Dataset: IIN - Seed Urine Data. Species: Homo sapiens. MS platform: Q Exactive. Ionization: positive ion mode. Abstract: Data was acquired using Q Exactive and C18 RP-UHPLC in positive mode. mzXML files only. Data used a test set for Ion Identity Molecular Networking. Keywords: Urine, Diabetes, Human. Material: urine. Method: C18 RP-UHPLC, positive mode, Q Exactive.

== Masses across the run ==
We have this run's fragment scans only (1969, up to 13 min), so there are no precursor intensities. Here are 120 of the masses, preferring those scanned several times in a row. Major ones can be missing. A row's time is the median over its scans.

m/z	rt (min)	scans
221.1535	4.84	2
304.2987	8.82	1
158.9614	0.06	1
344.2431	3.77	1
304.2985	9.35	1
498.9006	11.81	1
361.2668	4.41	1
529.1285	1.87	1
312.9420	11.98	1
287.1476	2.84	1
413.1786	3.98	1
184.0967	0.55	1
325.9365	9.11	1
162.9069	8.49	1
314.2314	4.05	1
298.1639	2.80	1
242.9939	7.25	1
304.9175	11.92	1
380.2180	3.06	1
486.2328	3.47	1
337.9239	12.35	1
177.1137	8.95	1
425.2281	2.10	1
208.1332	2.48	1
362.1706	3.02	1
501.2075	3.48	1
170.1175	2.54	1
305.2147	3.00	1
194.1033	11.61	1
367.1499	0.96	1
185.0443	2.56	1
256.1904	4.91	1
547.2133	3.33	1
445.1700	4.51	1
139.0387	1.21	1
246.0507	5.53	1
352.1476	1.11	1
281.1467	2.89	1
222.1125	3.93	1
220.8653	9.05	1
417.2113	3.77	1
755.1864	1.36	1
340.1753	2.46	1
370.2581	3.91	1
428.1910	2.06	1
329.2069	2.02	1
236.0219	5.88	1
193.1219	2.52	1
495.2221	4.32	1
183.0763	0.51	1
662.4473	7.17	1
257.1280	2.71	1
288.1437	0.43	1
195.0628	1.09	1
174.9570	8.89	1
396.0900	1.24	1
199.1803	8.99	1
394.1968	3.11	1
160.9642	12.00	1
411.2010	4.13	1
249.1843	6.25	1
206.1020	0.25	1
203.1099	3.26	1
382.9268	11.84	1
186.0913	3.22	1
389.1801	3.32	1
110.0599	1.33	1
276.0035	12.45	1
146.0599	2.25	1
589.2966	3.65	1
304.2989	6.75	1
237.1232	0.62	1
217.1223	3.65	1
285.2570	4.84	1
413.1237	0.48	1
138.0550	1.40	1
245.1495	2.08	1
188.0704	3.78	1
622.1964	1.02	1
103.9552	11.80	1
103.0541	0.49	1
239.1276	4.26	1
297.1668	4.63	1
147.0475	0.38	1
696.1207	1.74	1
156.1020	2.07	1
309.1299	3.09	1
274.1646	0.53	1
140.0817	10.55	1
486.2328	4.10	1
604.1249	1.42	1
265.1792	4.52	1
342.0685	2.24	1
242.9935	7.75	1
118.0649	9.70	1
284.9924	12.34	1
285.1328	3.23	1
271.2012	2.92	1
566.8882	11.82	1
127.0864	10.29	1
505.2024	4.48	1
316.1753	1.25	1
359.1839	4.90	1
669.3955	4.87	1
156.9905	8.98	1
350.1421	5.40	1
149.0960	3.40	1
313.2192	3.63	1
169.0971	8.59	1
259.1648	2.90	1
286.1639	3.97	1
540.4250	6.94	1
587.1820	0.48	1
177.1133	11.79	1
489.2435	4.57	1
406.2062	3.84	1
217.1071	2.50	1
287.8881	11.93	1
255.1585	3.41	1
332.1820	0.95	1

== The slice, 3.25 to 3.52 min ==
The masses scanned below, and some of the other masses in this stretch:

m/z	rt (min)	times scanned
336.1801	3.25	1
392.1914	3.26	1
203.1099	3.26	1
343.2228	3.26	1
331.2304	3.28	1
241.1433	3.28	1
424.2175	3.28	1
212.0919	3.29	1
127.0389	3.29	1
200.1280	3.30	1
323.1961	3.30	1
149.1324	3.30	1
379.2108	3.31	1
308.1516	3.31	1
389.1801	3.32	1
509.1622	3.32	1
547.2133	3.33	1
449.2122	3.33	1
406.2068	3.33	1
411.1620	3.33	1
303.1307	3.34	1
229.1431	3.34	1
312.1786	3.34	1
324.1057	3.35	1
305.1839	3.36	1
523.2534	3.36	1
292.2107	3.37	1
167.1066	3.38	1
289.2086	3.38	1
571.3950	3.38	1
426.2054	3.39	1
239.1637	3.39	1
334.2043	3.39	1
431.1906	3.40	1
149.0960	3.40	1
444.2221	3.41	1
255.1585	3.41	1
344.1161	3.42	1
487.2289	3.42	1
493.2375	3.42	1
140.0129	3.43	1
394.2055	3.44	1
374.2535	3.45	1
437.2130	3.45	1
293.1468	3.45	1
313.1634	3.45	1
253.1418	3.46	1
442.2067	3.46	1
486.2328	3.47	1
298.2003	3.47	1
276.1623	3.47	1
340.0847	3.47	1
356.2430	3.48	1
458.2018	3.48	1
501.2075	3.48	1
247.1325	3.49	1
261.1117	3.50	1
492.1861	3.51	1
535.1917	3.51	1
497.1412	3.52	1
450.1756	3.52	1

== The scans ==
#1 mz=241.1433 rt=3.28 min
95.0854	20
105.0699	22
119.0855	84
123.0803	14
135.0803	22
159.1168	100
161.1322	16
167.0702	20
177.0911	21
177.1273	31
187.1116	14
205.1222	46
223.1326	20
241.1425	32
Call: C13H21O4+; most likely C13H20O4 as [M+H]+. No structure assigned.
Fragment ions:
95.0854 = C7H11+ loss of C6H10O4
105.0699 = C8H9+ loss of C5H12O4
119.0855 = C9H11+ loss of C4H10O4
123.0803 = C8H11O+ loss of C5H10O3
135.0803 = C9H11O+ loss of C4H10O3
159.1168 = C12H15+
161.1322 = C12H17+ loss of CH4O4
167.0702 = C9H11O3+ loss of C4H10O
177.0911 = C11H13O2+
177.1273 = C12H17O+ loss of CH2O2 + H2O
187.1116 = C13H15O+ loss of 3 H2O
205.1222 = C13H17O2+ loss of 2 H2O
223.1326 = C13H19O3+ loss of H2O
241.1425 = C13H21O4+ (precursor)

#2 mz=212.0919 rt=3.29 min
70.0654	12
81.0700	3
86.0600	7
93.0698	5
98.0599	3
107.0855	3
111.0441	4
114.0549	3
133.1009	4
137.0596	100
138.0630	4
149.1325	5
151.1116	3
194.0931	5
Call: C10H14NO4+; most likely C10H13NO4 as [M+H]+. No structure assigned.
Fragment ions:
70.0654 = C4H8N+ loss of C6H6O4
86.0600 = C4H8NO+ loss of C6H6O3
93.0698 = C7H9+ loss of C3H5NO4
111.0441 = C6H7O2+ loss of C4H7NO2
137.0596 = C8H9O2+ loss of C2H5NO2
Structure candidates for C10H13NO4 [M+H]+, most likely first:
2-[(4-hydroxy-3-methoxyphenyl)methylamino]acetic acid, COc1cc(CNCC(=O)O)ccc1O, p=13%
something else, p=87%

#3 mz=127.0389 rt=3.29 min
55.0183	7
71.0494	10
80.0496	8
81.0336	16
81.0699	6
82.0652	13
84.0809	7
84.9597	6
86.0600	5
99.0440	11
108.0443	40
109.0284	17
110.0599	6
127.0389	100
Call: Neutral losses: H2O to 109.0284, CO to 99.0440, CH2O2 to 81.0336. By mass alone: 109.0284 C6H5O2+, 99.0440 C5H7O2+, 81.0336 C5H5O+, 71.0494 C4H7O+, 55.0183 C3H3O+.

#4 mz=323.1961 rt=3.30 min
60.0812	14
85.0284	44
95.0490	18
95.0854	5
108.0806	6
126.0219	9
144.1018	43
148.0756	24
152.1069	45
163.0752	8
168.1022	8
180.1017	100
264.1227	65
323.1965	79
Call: C17H27N2O4+; most likely C17H26N2O4 as [M+H]+. No structure assigned.
Fragment ions:
60.0812 = C3H10N+
85.0284 = C4H5O2+
95.0490 = C6H7O+
95.0854 = C7H11+
108.0806 = C7H10N+
144.1018 = C7H14NO2+ loss of C10H13NO2
148.0756 = C9H10NO+ loss of C8H17NO3
152.1069 = C9H14NO+ loss of C8H13NO3
163.0752 = C10H11O2+ loss of C7H16N2O2
168.1022 = C9H14NO2+ loss of C8H13NO2
180.1017 = C10H14NO2+ loss of C7H13NO2
264.1227 = C14H18NO4+ loss of C3H9N
323.1965 = C17H27N2O4+ (precursor)
Structure candidates for C17H26N2O4 [M+H]+, most likely first:
CCCCc1ccc(C(=O)OC(CC(=O)[O-])C[N+](C)(C)C)nc1 (in silico), p=17%
something else, p=83%

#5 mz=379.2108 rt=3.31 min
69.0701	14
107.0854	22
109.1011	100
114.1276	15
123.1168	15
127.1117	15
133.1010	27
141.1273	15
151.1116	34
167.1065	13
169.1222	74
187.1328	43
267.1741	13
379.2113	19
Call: C21H31O6+; most likely C21H30O6 as [M+H]+. No structure assigned.
Fragment ions:
69.0701 = C5H9+
107.0854 = C8H11+
109.1011 = C8H13+
123.1168 = C9H15+
127.1117 = C8H15O+
133.1010 = C10H13+
141.1273 = C9H17O+
151.1116 = C10H15O+
167.1065 = C10H15O2+
169.1222 = C10H17O2+
187.1328 = C10H19O3+ loss of C11H12O3
267.1741 = C19H23O+
379.2113 = C21H31O6+ (precursor)

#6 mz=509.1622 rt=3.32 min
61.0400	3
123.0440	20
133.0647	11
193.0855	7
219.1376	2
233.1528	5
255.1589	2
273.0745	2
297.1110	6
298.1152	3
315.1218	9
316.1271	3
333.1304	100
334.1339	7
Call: C22H30NaO12+; most likely C22H30O12 as [M+Na]+. No structure assigned. This ion alone may not settle the call.
Fragment ions:
123.0440 = C7H7O2+
133.0647 = C9H9O+
193.0855 = C11H13O3+
233.1528 = C15H21O2+
297.1110 = C16H18NaO4+
315.1218 = C18H19O5+
333.1304 = C16H22NaO6+ loss of C6H8O6

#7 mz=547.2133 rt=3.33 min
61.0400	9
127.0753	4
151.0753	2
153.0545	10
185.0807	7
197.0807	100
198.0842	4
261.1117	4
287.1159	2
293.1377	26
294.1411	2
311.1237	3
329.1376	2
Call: By mass alone: 153.0545 C8H9O3+. Tentative formulas, best first: C23H35N2O13+ 0.31.

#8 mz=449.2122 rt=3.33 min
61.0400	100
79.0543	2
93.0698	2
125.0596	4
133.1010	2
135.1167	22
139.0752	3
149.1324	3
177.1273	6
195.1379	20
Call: Ion formula probably C19H33N2O10+. This ion alone may not settle the call.
Fragment ions:
135.1167 = C10H15+
177.1273 = C12H17O+
195.1379 = C12H19O2+

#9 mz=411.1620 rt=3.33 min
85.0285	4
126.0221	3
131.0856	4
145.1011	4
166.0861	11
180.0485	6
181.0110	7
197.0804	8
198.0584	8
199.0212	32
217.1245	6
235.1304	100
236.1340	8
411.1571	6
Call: C18H28NaO9+; most likely C18H28O9 as [M+Na]+. No structure assigned.
Fragment ions:
85.0285 = C4H5O2+
181.0110 = C6H6NaO5+
197.0804 = C10H13O4+
199.0212 = C6H8NaO6+
235.1304 = C12H20NaO3+ loss of C6H8O6

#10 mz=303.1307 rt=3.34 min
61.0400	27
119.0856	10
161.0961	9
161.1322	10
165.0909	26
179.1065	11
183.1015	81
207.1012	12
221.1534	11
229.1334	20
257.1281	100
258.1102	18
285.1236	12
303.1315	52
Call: Ion formula probably C14H20N2NaO4+. This ion alone may not settle the call.
Fragment ions:
119.0856 = C9H11+ loss of C5H9N2NaO4
161.0961 = C11H13O+ loss of C3H7N2NaO3
161.1322 = C12H17+ loss of C2H3N2NaO4
165.0909 = C10H13O2+ loss of C4H7N2NaO2
179.1065 = C11H15O2+ loss of C3H5N2NaO2
183.1015 = C10H15O3+ loss of C4H5N2NaO
207.1012 = C12H15O3+ loss of C2H5N2NaO
229.1334 = C14H17N2O+
258.1102 = C13H17NNaO3+ loss of CH3NO
303.1315 = C14H20N2NaO4+ (precursor)

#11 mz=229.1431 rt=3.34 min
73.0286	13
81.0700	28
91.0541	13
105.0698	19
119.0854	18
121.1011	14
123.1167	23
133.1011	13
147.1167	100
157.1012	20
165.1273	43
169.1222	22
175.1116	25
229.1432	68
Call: Probably FA 12:2;O2, C12H20O4, as [M+H]+.
Fragment ions:
73.0286 = C3H5O2+ loss of C9H16O2
81.0700 = C6H9+ loss of C6H12O4
91.0541 = C7H7+
105.0698 = C8H9+
119.0854 = C9H11+
121.1011 = C9H13+ loss of C3H8O4
123.1167 = C9H15+ loss of C3H6O4
133.1011 = C10H13+
147.1167 = C11H15+
157.1012 = C12H13+
165.1273 = C11H17O+ loss of CH2O2 + H2O
169.1222 = C10H17O2+ loss of C2H4O2
175.1116 = C12H15O+ loss of 3 H2O
229.1432 = C12H21O4+ (precursor)

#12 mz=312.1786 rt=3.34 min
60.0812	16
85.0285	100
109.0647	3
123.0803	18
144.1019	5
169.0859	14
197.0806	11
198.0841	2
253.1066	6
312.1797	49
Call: Ion formula probably C16H26NO5+.
Fragment ions:
60.0812 = C3H10N+
85.0285 = C4H5O2+
123.0803 = C8H11O+ loss of C8H15NO4
144.1019 = C7H14NO2+ loss of C9H12O3
169.0859 = C9H13O3+ loss of C7H13NO2
197.0806 = C10H13O4+ loss of C6H13NO
253.1066 = C13H17O5+ loss of C3H9N
312.1797 = C16H26NO5+ (precursor)

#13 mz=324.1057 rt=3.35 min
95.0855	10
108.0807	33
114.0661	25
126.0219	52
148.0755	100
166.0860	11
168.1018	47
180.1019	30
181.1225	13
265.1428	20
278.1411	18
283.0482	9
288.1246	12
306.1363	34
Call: C15H18NO7+; most likely C15H17NO7 as [M+H]+. No structure assigned. This scan alone may not settle the call.
Fragment ions:
95.0855 = C7H11+
108.0807 = C7H10N+
148.0755 = C9H10NO+ loss of C6H8O6
166.0860 = C9H12NO2+ loss of C6H6O5
168.1018 = C9H14NO2+ loss of C6H4O5
180.1019 = C10H14NO2+ loss of C5H4O5

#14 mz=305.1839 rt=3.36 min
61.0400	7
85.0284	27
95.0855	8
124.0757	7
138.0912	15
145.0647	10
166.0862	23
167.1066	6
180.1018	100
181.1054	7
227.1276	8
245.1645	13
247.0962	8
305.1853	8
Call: Ion formula probably C17H25N2O3+. This scan alone may not settle the call.
Fragment ions:
85.0284 = C4H5O2+
95.0855 = C7H11+
124.0757 = C7H10NO+ loss of C10H15NO2
138.0912 = C8H12NO+ loss of C9H13NO2
145.0647 = C10H9O+ loss of C7H16N2O2
166.0862 = C9H12NO2+ loss of C8H13NO
167.1066 = C10H15O2+ loss of C7H10N2O
180.1018 = C10H14NO2+ loss of C7H11NO
245.1645 = C15H21N2O+ loss of C2H4O2
305.1853 = C17H25N2O3+ (precursor)

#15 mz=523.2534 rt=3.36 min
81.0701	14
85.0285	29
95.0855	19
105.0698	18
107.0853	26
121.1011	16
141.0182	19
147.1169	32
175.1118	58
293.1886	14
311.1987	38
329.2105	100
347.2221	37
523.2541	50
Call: C27H39O10+; most likely C27H38O10 as [M+H]+. No structure assigned. Class: Steroids and steroid derivatives.
Fragment ions:
81.0701 = C6H9+
85.0285 = C4H5O2+
95.0855 = C7H11+
105.0698 = C8H9+
107.0853 = C8H11+
121.1011 = C9H13+
141.0182 = C6H5O4+
147.1169 = C11H15+
175.1118 = C12H15O+
293.1886 = C21H25O+
329.2105 = C21H29O3+ loss of C6H10O7
347.2221 = C21H31O4+ loss of C6H8O6
523.2541 = C27H39O10+ (precursor)

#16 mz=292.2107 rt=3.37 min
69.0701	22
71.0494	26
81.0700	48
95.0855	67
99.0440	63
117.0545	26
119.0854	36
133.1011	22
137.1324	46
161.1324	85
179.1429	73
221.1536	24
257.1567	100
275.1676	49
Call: The ion is C14H30NO5+. This scan alone may not settle the call.
Fragment ions:
69.0701 = C5H9+
71.0494 = C4H7O+
81.0700 = C6H9+
95.0855 = C7H11+
99.0440 = C5H7O2+
117.0545 = C5H9O3+ loss of C9H21NO2
119.0854 = C9H11+
133.1011 = C10H13+
137.1324 = C10H17+
161.1324 = C12H17+
179.1429 = C12H19O+
221.1536 = C14H21O2+

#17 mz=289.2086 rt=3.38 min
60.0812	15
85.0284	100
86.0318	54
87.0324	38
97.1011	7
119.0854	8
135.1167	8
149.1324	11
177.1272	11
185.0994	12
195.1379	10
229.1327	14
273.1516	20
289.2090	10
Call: By mass alone: 85.0284 C4H5O2+, 60.0812 C3H10N+. Commonly read as 85.0284 (the acylcarnitine marker), though other structures fit.

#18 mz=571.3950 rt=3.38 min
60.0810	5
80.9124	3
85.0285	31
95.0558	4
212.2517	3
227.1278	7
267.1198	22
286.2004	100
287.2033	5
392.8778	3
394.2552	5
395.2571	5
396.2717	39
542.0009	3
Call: The ion is C30H55N2O8+. Class: Fatty Acyls.
Fragment ions:
60.0810 = C3H10N+
85.0285 = C4H5O2+
227.1278 = C12H19O4+
267.1198 = C9H19N2O7+
286.2004 = C15H28NO4+

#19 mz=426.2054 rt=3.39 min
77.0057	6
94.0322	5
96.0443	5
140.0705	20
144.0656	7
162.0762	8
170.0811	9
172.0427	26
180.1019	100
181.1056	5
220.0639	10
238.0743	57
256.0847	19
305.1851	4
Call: Ion formula probably C20H32N3O5S+.
Fragment ions:
77.0057 = C2H5OS+
94.0322 = C2H8NOS+
96.0443 = C5H6NO+
140.0705 = C7H10NO2+
144.0656 = C6H10NO3+
162.0762 = C6H12NO4+
170.0811 = C8H12NO3+
172.0427 = C7H10NO2S+
180.1019 = C10H14NO2+
220.0639 = C8H14NO4S+
238.0743 = C8H16NO5S+ loss of C12H16N2
305.1851 = C17H25N2O3+ loss of C3H7NO2S

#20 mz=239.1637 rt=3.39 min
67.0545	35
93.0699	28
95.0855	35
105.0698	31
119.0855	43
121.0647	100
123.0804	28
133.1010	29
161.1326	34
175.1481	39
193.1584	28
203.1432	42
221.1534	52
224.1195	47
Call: Neutral losses: H2O to 221.1534, 2 H2O to 203.1432, CH2O2 to 193.1584, CH2O2 + H2O to 175.1481. By mass alone: 161.1326 C12H17+, 133.1010 C10H13+, 123.0804 C8H11O+, 121.0647 C8H9O+, 119.0855 C9H11+, 105.0698 C8H9+, 95.0855 C7H11+, 93.0699 C7H9+, 67.0545 C5H7+.

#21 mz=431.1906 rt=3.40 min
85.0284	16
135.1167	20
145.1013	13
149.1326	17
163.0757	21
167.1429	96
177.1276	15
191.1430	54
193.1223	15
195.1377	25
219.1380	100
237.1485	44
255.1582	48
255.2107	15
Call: C20H31O10+; most likely C20H30O10 as [M+H]+. No structure assigned.
Fragment ions:
85.0284 = C4H5O2+
135.1167 = C10H15+
145.1013 = C11H13+
149.1326 = C11H17+
163.0757 = C10H11O2+
167.1429 = C11H19O+
177.1276 = C12H17O+
191.1430 = C13H19O+
193.1223 = C12H17O2+
195.1377 = C12H19O2+
219.1380 = C14H19O2+
237.1485 = C14H21O3+ loss of C6H10O7
255.1582 = C14H23O4+ loss of C6H8O6

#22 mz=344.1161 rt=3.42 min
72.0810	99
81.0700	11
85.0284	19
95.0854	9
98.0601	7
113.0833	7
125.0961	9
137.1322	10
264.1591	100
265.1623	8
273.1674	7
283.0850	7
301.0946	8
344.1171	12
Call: Ion formula probably C15H22NO6S+. This ion alone may not settle the call.
Fragment ions:
72.0810 = C4H10N+
81.0700 = C6H9+
85.0284 = C4H5O2+
95.0854 = C7H11+
98.0601 = C5H8NO+
125.0961 = C8H13O+
137.1322 = C10H17+
264.1591 = C15H22NO3+ loss of SO3
344.1171 = C15H22NO6S+ (precursor)

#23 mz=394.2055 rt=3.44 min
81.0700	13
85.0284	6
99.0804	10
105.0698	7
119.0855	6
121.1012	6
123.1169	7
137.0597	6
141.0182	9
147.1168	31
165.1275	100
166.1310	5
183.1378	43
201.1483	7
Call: C17H32NO9+; most likely C17H28O9 as [M+NH4]+. No structure assigned.
Fragment ions:
81.0700 = C6H9+
85.0284 = C4H5O2+
99.0804 = C6H11O+
105.0698 = C8H9+
119.0855 = C9H11+
121.1012 = C9H13+
123.1169 = C9H15+
137.0597 = C8H9O2+
141.0182 = C6H5O4+
147.1168 = C11H15+
165.1275 = C11H17O+
183.1378 = C11H19O2+
201.1483 = C11H21O3+ loss of C6H11NO6

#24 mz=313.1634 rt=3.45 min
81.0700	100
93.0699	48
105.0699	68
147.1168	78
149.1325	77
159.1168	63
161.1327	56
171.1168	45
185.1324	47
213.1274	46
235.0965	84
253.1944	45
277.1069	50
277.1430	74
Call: C16H25O6+; most likely C16H24O6 as [M+H]+. No structure assigned.
Fragment ions:
81.0700 = C6H9+
93.0699 = C7H9+
105.0699 = C8H9+
147.1168 = C11H15+ loss of C5H10O6
149.1325 = C11H17+ loss of C5H8O6
159.1168 = C12H15+ loss of C4H10O6
161.1327 = C12H17+ loss of C4H8O6
171.1168 = C13H15+
185.1324 = C14H17+
213.1274 = C15H17O+
235.0965 = C13H15O4+
277.1430 = C16H21O4+ loss of 2 H2O

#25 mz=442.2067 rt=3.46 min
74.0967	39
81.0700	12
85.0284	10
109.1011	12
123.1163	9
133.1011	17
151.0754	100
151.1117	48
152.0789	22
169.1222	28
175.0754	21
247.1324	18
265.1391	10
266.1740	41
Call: Neutral losses: C6H8O6 to 266.1740. By mass alone: 169.1222 C10H17O2+, 151.1117 C10H15O+, 133.1011 C10H13+, 123.1163 C9H15+, 109.1011 C8H13+, 85.0284 C4H5O2+, 81.0700 C6H9+, 74.0967 C4H12N+.

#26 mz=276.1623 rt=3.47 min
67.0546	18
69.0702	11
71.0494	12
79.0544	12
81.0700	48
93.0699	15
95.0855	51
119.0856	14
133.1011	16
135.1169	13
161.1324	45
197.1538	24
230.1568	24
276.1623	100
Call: Formula C13H25NO3S ([M+H]+), rings plus double bonds: 2. No structure assigned.
Fragment ions:
67.0546 = C5H7+
69.0702 = C5H9+
71.0494 = C4H7O+
79.0544 = C6H7+
81.0700 = C6H9+ loss of C7H17NO3S
93.0699 = C7H9+
95.0855 = C7H11+ loss of C6H15NO3S
119.0856 = C9H11+
133.1011 = C10H13+
135.1169 = C10H15+
161.1324 = C12H17+
197.1538 = C12H21O2+ loss of CH5NOS
230.1568 = C12H24NOS+ loss of CH2O2
276.1623 = C13H26NO3S+ (precursor)

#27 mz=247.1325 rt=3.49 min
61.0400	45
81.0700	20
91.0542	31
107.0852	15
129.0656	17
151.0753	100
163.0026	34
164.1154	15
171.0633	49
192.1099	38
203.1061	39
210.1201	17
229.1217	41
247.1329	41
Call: Tentatively Gamma-CEHC, Cc1c(O)cc2c(c1C)OC(C)(CCC(=O)O)CC2 or a related isomer (C15H20O4, [M+H-H2O]+).
Fragment ions:
81.0700 = C6H9+ loss of C9H10O3
91.0542 = C7H7+ loss of C8H12O3
107.0852 = C8H11+ loss of C7H8O3
151.0753 = C9H11O2+ loss of C6H8O
203.1061 = C13H15O2+ loss of C2H4O
229.1217 = C15H17O2+ loss of H2O
247.1329 = C15H19O3+ (precursor)
Structure candidates for C15H20O4 [M+H-H2O]+, most likely first:
Gamma-CEHC, Cc1c(O)cc2c(c1C)OC(C)(CCC(=O)O)CC2, p=18%
Cc1cc2c(c(C)c1O)CCC(C)(CCC(=O)O)O2, p=4%
something else, p=78%

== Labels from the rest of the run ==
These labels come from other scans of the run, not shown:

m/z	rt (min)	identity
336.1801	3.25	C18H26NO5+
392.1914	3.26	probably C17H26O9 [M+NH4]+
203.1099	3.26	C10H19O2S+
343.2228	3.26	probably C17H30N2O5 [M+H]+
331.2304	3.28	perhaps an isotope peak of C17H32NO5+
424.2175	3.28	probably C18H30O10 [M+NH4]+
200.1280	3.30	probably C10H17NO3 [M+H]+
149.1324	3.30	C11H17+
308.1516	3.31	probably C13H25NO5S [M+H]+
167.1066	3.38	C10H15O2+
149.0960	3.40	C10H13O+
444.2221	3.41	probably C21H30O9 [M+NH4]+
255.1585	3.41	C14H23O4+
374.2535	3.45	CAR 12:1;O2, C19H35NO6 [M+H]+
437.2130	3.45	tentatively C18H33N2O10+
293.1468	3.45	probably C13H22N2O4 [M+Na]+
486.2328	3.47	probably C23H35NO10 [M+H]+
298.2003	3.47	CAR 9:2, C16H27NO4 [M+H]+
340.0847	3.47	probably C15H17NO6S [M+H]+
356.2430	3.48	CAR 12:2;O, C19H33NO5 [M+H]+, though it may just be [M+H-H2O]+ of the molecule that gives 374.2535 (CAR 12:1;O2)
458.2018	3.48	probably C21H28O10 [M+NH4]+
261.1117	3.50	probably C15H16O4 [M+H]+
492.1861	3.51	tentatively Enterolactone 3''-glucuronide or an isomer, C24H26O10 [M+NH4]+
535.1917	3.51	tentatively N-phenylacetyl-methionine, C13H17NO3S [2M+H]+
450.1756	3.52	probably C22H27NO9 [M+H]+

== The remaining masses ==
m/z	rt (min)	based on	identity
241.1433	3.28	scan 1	probably C13H20O4 [M+H]+
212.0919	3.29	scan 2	probably C10H13NO4 [M+H]+
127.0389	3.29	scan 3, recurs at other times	unknown (perhaps background, or a peak's tail)
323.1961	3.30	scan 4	probably C17H26N2O4 [M+H]+
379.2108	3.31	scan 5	probably C21H30O6 [M+H]+
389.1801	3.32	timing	probably [M+H]+ of the molecule that gives 411.1620 (C18H28O9)
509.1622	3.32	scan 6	probably C22H30O12 [M+Na]+
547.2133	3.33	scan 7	unknown
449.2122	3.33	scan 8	tentatively C19H33N2O10+
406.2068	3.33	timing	probably [M+NH4]+ of the molecule that gives 411.1620 (C18H28O9)
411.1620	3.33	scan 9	probably C18H28O9 [M+Na]+
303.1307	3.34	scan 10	tentatively C14H20N2NaO4+
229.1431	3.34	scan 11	likely FA 12:2;O2, C12H20O4 [M+H]+
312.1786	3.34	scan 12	tentatively C16H26NO5+
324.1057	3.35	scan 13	probably C15H17NO7 [M+H]+
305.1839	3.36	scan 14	tentatively C17H25N2O3+
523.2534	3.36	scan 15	probably C27H38O10 [M+H]+
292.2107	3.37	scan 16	probably C14H30NO5+
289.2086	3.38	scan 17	unknown
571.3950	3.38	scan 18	C30H55N2O8+
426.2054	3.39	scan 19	tentatively C20H32N3O5S+
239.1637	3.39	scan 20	unknown
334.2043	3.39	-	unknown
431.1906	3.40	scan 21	probably C20H30O10 [M+H]+
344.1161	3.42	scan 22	tentatively C15H22NO6S+
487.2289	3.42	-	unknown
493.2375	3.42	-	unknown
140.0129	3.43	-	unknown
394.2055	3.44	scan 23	probably C17H28O9 [M+NH4]+
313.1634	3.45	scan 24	probably C16H24O6 [M+H]+
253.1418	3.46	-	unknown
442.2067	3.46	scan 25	unknown
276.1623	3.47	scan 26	probably C13H25NO3S [M+H]+
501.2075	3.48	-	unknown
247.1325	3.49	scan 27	tentatively Gamma-CEHC or an isomer, C15H20O4 [M+H-H2O]+
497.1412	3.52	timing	probably [M+Na]+ of the molecule that gives 492.1861 (tentatively Enterolactone 3''-glucuronide or an isomer)

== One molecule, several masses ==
- At 3.33 min, 3 masses probably come from one molecule, C18H28O9: 411.1620 [M+Na]+, 389.1801 [M+H]+ and 406.2068 [M+NH4]+.
- At 3.51 min, 2 masses probably come from one molecule, tentatively Enterolactone 3''-glucuronide or an isomer (C24H26O10): 492.1861 [M+NH4]+ and 497.1412 [M+Na]+.